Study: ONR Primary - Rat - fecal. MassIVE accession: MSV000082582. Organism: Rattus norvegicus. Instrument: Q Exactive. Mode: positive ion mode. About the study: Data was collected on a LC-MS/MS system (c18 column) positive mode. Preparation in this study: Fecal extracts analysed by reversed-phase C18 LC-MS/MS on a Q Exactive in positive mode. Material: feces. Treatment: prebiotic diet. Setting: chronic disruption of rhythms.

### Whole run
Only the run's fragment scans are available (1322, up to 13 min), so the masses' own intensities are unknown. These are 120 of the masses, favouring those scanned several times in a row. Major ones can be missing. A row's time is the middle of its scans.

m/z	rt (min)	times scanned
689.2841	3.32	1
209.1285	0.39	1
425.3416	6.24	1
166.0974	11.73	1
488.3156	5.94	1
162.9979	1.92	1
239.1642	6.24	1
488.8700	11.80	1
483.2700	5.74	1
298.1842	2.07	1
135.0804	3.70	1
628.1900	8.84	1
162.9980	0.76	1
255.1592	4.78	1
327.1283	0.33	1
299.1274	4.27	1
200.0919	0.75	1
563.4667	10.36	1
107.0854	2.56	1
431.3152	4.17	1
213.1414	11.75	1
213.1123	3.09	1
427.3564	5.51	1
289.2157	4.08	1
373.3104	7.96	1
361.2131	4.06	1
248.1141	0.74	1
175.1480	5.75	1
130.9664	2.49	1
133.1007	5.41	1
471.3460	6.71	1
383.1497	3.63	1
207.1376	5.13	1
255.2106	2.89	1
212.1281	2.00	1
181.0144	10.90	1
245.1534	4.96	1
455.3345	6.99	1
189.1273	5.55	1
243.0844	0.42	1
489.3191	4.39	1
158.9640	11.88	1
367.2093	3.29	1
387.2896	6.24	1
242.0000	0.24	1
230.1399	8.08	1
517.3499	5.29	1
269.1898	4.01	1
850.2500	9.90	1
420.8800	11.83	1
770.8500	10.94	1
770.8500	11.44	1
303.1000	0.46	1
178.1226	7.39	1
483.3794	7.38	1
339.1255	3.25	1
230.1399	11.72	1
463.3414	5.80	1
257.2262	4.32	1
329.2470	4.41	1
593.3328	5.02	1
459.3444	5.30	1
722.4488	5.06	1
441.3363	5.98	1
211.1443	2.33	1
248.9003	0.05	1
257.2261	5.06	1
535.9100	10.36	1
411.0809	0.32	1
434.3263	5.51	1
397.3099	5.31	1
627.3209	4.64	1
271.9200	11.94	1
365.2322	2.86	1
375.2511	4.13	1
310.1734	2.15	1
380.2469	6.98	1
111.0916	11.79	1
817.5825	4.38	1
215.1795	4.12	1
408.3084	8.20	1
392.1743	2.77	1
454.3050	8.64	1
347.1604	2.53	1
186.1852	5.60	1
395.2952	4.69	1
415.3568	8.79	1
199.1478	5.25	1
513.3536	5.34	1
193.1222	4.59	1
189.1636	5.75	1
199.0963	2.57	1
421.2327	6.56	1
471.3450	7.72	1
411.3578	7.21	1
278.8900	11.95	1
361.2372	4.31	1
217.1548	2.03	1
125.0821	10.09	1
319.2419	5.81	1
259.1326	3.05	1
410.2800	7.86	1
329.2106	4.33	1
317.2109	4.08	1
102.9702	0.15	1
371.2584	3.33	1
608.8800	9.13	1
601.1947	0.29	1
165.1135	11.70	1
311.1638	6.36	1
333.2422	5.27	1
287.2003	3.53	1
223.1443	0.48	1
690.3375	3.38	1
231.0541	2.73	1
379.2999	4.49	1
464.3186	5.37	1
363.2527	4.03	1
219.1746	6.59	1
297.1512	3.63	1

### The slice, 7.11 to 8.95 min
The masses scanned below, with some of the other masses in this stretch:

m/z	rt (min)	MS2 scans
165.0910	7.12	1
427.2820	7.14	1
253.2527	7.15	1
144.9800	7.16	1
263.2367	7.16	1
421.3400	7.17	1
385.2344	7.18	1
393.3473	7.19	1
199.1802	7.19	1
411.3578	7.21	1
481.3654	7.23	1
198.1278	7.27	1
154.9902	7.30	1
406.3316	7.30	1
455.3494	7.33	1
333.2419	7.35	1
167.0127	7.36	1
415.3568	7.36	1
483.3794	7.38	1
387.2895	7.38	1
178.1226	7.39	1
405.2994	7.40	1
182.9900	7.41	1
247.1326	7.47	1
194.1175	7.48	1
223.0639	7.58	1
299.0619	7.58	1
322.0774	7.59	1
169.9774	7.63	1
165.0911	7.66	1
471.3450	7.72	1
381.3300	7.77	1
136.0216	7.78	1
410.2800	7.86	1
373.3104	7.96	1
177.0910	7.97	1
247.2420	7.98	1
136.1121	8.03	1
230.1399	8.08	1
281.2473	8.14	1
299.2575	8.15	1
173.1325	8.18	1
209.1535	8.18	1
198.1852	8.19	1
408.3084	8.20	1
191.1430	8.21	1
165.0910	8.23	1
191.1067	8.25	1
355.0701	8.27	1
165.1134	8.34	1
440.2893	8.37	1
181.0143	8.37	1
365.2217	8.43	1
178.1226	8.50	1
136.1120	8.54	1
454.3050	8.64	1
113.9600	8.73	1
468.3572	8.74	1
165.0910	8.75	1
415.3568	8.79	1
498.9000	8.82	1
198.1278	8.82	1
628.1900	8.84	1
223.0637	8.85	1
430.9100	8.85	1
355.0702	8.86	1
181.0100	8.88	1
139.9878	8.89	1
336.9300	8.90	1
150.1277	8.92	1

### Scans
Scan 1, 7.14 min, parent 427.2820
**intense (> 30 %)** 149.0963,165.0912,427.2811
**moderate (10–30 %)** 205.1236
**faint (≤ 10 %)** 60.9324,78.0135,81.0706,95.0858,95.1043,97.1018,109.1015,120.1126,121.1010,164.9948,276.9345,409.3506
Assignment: By mass alone: 149.0963 C10H13O+, 121.1010 C9H13+, 109.1015 C8H13+, 97.1018 C7H13+, 95.0858 C7H11+, 81.0706 C6H9+.

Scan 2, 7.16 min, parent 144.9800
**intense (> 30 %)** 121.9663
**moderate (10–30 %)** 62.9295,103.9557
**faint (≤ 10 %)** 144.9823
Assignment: Likely inorganic or metal-containing ion. A better scan would help confirm this. Estimated probability 0.78.

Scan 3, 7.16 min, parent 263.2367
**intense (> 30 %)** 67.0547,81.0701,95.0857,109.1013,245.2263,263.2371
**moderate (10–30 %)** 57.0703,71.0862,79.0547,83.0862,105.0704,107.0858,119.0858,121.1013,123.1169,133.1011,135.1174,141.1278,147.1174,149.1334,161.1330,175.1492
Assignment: Ion formula C18H31O+; adduct and structure open. Estimated probability 1.00.
Annotated peaks: m/z 57.0703 C4H9+; m/z 67.0547 C5H7+; m/z 71.0862 C5H11+; m/z 79.0547 C6H7+; m/z 81.0701 C6H9+; m/z 83.0862 C6H11+; m/z 95.0857 C7H11+; m/z 105.0704 C8H9+; m/z 107.0858 C8H11+; m/z 109.1013 C8H13+; m/z 119.0858 C9H11+; m/z 121.1013 C9H13+; m/z 123.1169 C9H15+; m/z 133.1011 C10H13+; m/z 135.1174 C10H15+; m/z 141.1278 C9H17O+; m/z 147.1174 C11H15+; m/z 149.1334 C11H17+; m/z 161.1330 C12H17+; m/z 175.1492 C13H19+ (C5H12O lost); m/z 245.2263 C18H29+ (H2O lost); m/z 263.2371 C18H31O+ precursor

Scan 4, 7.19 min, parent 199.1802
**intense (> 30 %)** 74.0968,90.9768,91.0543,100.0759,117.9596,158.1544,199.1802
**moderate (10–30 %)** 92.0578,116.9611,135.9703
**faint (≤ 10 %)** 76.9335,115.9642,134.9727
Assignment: Best ion formula, uncertain: C11H23N2O+. Estimated probability 0.61.
Annotated peaks: m/z 74.0968 C4H12N+; m/z 91.0543 C7H7+; m/z 100.0759 C5H10NO+ (C6H13N lost); m/z 158.1544 C9H20NO+ (C2H3N lost); m/z 199.1802 C11H23N2O+ precursor

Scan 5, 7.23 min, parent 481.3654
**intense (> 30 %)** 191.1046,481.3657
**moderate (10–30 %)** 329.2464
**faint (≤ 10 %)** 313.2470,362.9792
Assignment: C30H50NaO3+; most likely C30H50O3 as [M+Na]+. No structure assigned. Estimated probability 0.71.
Annotated peaks: m/z 191.1046 C10H16NaO2+; m/z 481.3657 C30H50NaO3+ precursor

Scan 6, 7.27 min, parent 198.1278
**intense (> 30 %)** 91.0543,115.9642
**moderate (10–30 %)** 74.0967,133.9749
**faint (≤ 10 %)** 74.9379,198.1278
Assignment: Ion formula C14H16N+; adduct and structure open. Much of the strong signal is not assigned to this ion.

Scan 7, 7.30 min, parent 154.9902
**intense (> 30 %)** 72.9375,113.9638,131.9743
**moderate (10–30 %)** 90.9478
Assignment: Likely inorganic or metal-containing ion. Estimated probability 0.80.

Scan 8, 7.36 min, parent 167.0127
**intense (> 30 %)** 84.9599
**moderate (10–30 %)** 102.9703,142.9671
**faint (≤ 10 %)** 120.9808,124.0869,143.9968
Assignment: Likely inorganic or metal-containing ion. Estimated probability 0.80.

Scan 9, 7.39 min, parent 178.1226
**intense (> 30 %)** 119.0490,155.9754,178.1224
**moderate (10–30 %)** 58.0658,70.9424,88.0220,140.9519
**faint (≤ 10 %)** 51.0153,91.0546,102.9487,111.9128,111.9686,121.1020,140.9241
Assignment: Ion formula C11H16NO+; adduct and structure open.

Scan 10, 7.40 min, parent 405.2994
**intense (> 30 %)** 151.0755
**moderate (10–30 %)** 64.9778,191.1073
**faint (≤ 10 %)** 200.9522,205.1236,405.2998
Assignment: [M+H]+ of C25H40O4; a weak lead is 11'-Carboxy-gamma-chromanol, Cc1c(O)cc2c(c1C)OC(C)(CCCC(C)CCCC(C)CCC(=O)O)CC2 or something close to it. Estimated probability 0.70. Likely class: Prenol lipids.
Annotated peaks: m/z 151.0755 C9H11O2+; m/z 191.1073 C12H15O2+; m/z 405.2998 C25H41O4+ precursor

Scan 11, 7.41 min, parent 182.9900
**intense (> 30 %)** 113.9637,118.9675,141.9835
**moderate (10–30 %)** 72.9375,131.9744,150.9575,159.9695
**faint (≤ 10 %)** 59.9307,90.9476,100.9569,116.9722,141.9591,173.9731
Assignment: Likely inorganic or metal-containing ion. Estimated probability 0.80.

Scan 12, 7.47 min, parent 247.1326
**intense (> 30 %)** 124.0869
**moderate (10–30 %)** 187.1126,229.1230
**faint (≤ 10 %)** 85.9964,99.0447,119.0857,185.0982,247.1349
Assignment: Best ion formula, uncertain: C15H19O3+.

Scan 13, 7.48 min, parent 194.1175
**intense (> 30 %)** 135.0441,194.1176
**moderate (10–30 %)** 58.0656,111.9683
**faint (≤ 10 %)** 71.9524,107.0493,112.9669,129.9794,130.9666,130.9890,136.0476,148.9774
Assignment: C11H16NO2+; most likely C11H16NO2 as [M]+. No structure assigned. Estimated probability 0.75.
Annotated peaks: m/z 58.0656 C3H8N+; m/z 107.0493 C7H7O+ (C4H9NO lost); m/z 135.0441 C8H7O2+ (C3H9N lost); m/z 194.1176 C11H16NO2+ precursor
Structure candidates for C11H16NO2 [M]+, most likely first: 0.53 (4-carboxyphenyl)methyl-trimethylazanium, C[N+](C)(C)Cc1ccc(C(=O)O)cc1; 0.47 something else

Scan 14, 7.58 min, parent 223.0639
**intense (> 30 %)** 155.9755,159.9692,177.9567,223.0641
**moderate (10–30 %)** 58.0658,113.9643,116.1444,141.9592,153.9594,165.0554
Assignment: Likely inorganic or metal-containing ion. Estimated probability 0.80.

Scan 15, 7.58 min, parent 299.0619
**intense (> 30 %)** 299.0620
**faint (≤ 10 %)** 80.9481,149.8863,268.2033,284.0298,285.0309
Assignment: Best ion formula, uncertain: C12H16N2O3PS+. A better scan would help confirm this.

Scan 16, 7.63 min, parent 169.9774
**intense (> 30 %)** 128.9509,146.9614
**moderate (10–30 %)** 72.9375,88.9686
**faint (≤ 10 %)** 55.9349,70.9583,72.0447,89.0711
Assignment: Likely inorganic or metal-containing ion. Estimated probability 0.80.

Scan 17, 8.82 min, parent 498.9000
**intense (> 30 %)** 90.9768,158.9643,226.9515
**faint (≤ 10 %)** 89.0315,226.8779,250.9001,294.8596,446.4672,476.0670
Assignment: Likely salt cluster ion. Estimated probability 0.96.

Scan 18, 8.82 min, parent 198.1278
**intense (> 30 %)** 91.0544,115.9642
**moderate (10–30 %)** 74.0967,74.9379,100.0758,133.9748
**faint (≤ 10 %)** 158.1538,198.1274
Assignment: Ion formula C14H16N+; adduct and structure open. Much of the strong signal is not assigned to this ion.

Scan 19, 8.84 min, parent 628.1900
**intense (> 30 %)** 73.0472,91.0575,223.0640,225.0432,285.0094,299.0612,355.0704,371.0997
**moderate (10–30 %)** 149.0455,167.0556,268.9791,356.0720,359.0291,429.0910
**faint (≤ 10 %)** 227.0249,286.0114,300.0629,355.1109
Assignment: Likely siloxane background ion. Estimated probability 0.95.

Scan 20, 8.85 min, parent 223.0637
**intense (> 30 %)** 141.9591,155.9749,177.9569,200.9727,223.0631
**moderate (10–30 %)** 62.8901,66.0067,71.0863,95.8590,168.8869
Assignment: Likely inorganic or metal-containing ion. Estimated probability 0.80.

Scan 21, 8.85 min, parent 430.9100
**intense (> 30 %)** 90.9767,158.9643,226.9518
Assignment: Likely salt cluster ion. Estimated probability 0.80.

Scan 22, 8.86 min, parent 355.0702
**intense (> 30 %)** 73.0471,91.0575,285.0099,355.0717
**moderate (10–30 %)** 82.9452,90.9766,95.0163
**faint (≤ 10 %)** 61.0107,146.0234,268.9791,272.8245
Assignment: Likely siloxane background ion. Estimated probability 0.95.

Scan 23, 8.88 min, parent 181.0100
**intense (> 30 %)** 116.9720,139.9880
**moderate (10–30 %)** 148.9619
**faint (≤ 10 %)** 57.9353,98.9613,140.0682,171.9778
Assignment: Likely inorganic or metal-containing ion. Estimated probability 0.80.

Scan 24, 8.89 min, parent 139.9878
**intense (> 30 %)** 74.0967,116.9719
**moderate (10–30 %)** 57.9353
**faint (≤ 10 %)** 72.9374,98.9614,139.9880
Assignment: Likely inorganic or metal-containing ion. A better scan would help confirm this. Estimated probability 0.78.

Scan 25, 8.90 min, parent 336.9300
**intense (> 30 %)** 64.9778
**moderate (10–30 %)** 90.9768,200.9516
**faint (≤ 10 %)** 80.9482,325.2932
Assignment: Likely inorganic or metal-containing ion. Estimated probability 0.80.

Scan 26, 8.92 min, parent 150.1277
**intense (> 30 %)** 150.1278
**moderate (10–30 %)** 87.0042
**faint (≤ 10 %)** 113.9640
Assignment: Best ion formula, uncertain: C10H16N+.

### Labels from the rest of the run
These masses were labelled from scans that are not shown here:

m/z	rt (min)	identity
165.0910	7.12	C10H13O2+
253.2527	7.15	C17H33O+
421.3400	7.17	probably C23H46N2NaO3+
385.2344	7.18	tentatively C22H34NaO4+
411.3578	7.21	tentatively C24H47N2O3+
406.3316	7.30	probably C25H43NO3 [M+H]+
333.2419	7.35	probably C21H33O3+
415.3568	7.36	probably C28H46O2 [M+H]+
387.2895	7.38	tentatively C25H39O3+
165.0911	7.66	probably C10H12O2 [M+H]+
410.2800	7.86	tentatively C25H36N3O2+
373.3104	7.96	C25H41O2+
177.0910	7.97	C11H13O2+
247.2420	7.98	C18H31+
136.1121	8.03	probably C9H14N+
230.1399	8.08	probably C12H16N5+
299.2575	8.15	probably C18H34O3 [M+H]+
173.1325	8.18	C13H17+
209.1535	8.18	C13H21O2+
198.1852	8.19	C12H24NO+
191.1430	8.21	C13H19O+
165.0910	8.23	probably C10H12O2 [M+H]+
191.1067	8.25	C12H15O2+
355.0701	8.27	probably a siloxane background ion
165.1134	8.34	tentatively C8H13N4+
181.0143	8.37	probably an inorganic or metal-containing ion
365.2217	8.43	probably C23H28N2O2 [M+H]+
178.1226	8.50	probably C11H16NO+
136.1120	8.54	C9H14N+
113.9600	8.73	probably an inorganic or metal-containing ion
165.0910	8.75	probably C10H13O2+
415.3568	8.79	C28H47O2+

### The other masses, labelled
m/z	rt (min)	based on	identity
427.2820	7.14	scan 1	unknown
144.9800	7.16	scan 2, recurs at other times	probably an inorganic or metal-containing ion (perhaps background, or a peak's tail)
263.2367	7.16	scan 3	C18H31O+
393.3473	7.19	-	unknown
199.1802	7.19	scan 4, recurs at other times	tentatively C11H23N2O+ (perhaps background, or a peak's tail)
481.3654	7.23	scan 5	probably C30H50O3 [M+Na]+
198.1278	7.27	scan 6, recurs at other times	probably C14H16N+ (the spectrum may be mixed) (perhaps background, or a peak's tail)
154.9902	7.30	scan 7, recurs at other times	probably an inorganic or metal-containing ion (perhaps background, or a peak's tail)
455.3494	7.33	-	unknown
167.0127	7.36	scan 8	probably an inorganic or metal-containing ion
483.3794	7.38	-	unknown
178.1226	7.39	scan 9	probably C11H16NO+
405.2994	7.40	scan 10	tentatively 11'-Carboxy-gamma-chromanol or an isomer, C25H40O4 [M+H]+
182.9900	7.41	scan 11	probably an inorganic or metal-containing ion
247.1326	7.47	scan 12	tentatively C15H19O3+
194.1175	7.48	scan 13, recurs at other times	probably C11H16NO2 [M]+ (perhaps background, or a peak's tail)
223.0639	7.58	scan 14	probably an inorganic or metal-containing ion
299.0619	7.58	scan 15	tentatively C12H16N2O3PS+
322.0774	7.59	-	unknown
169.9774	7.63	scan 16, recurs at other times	probably an inorganic or metal-containing ion (perhaps background, or a peak's tail)
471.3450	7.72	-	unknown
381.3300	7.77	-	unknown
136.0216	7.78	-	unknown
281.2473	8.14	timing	probably [M+H-H2O]+ of the molecule that gives 299.2575 (C18H34O3)
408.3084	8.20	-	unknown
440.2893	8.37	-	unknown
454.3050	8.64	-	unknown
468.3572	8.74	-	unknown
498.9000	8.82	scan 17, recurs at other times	probably a salt cluster ion (perhaps background, or a peak's tail)
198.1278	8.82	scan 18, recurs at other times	probably C14H16N+ (the spectrum may be mixed) (perhaps background, or a peak's tail)
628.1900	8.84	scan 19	probably a siloxane background ion
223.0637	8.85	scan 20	probably an inorganic or metal-containing ion
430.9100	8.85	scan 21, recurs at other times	probably a salt cluster ion (perhaps background, or a peak's tail)
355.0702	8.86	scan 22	probably a siloxane background ion
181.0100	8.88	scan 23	probably an inorganic or metal-containing ion
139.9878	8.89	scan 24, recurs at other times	probably an inorganic or metal-containing ion (perhaps background, or a peak's tail)
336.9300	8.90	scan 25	probably an inorganic or metal-containing ion
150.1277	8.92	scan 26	tentatively C10H16N+

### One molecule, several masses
- At 8.15 min, 2 masses probably come from one molecule, C18H34O3: 299.2575 [M+H]+ and 281.2473 [M+H-H2O]+.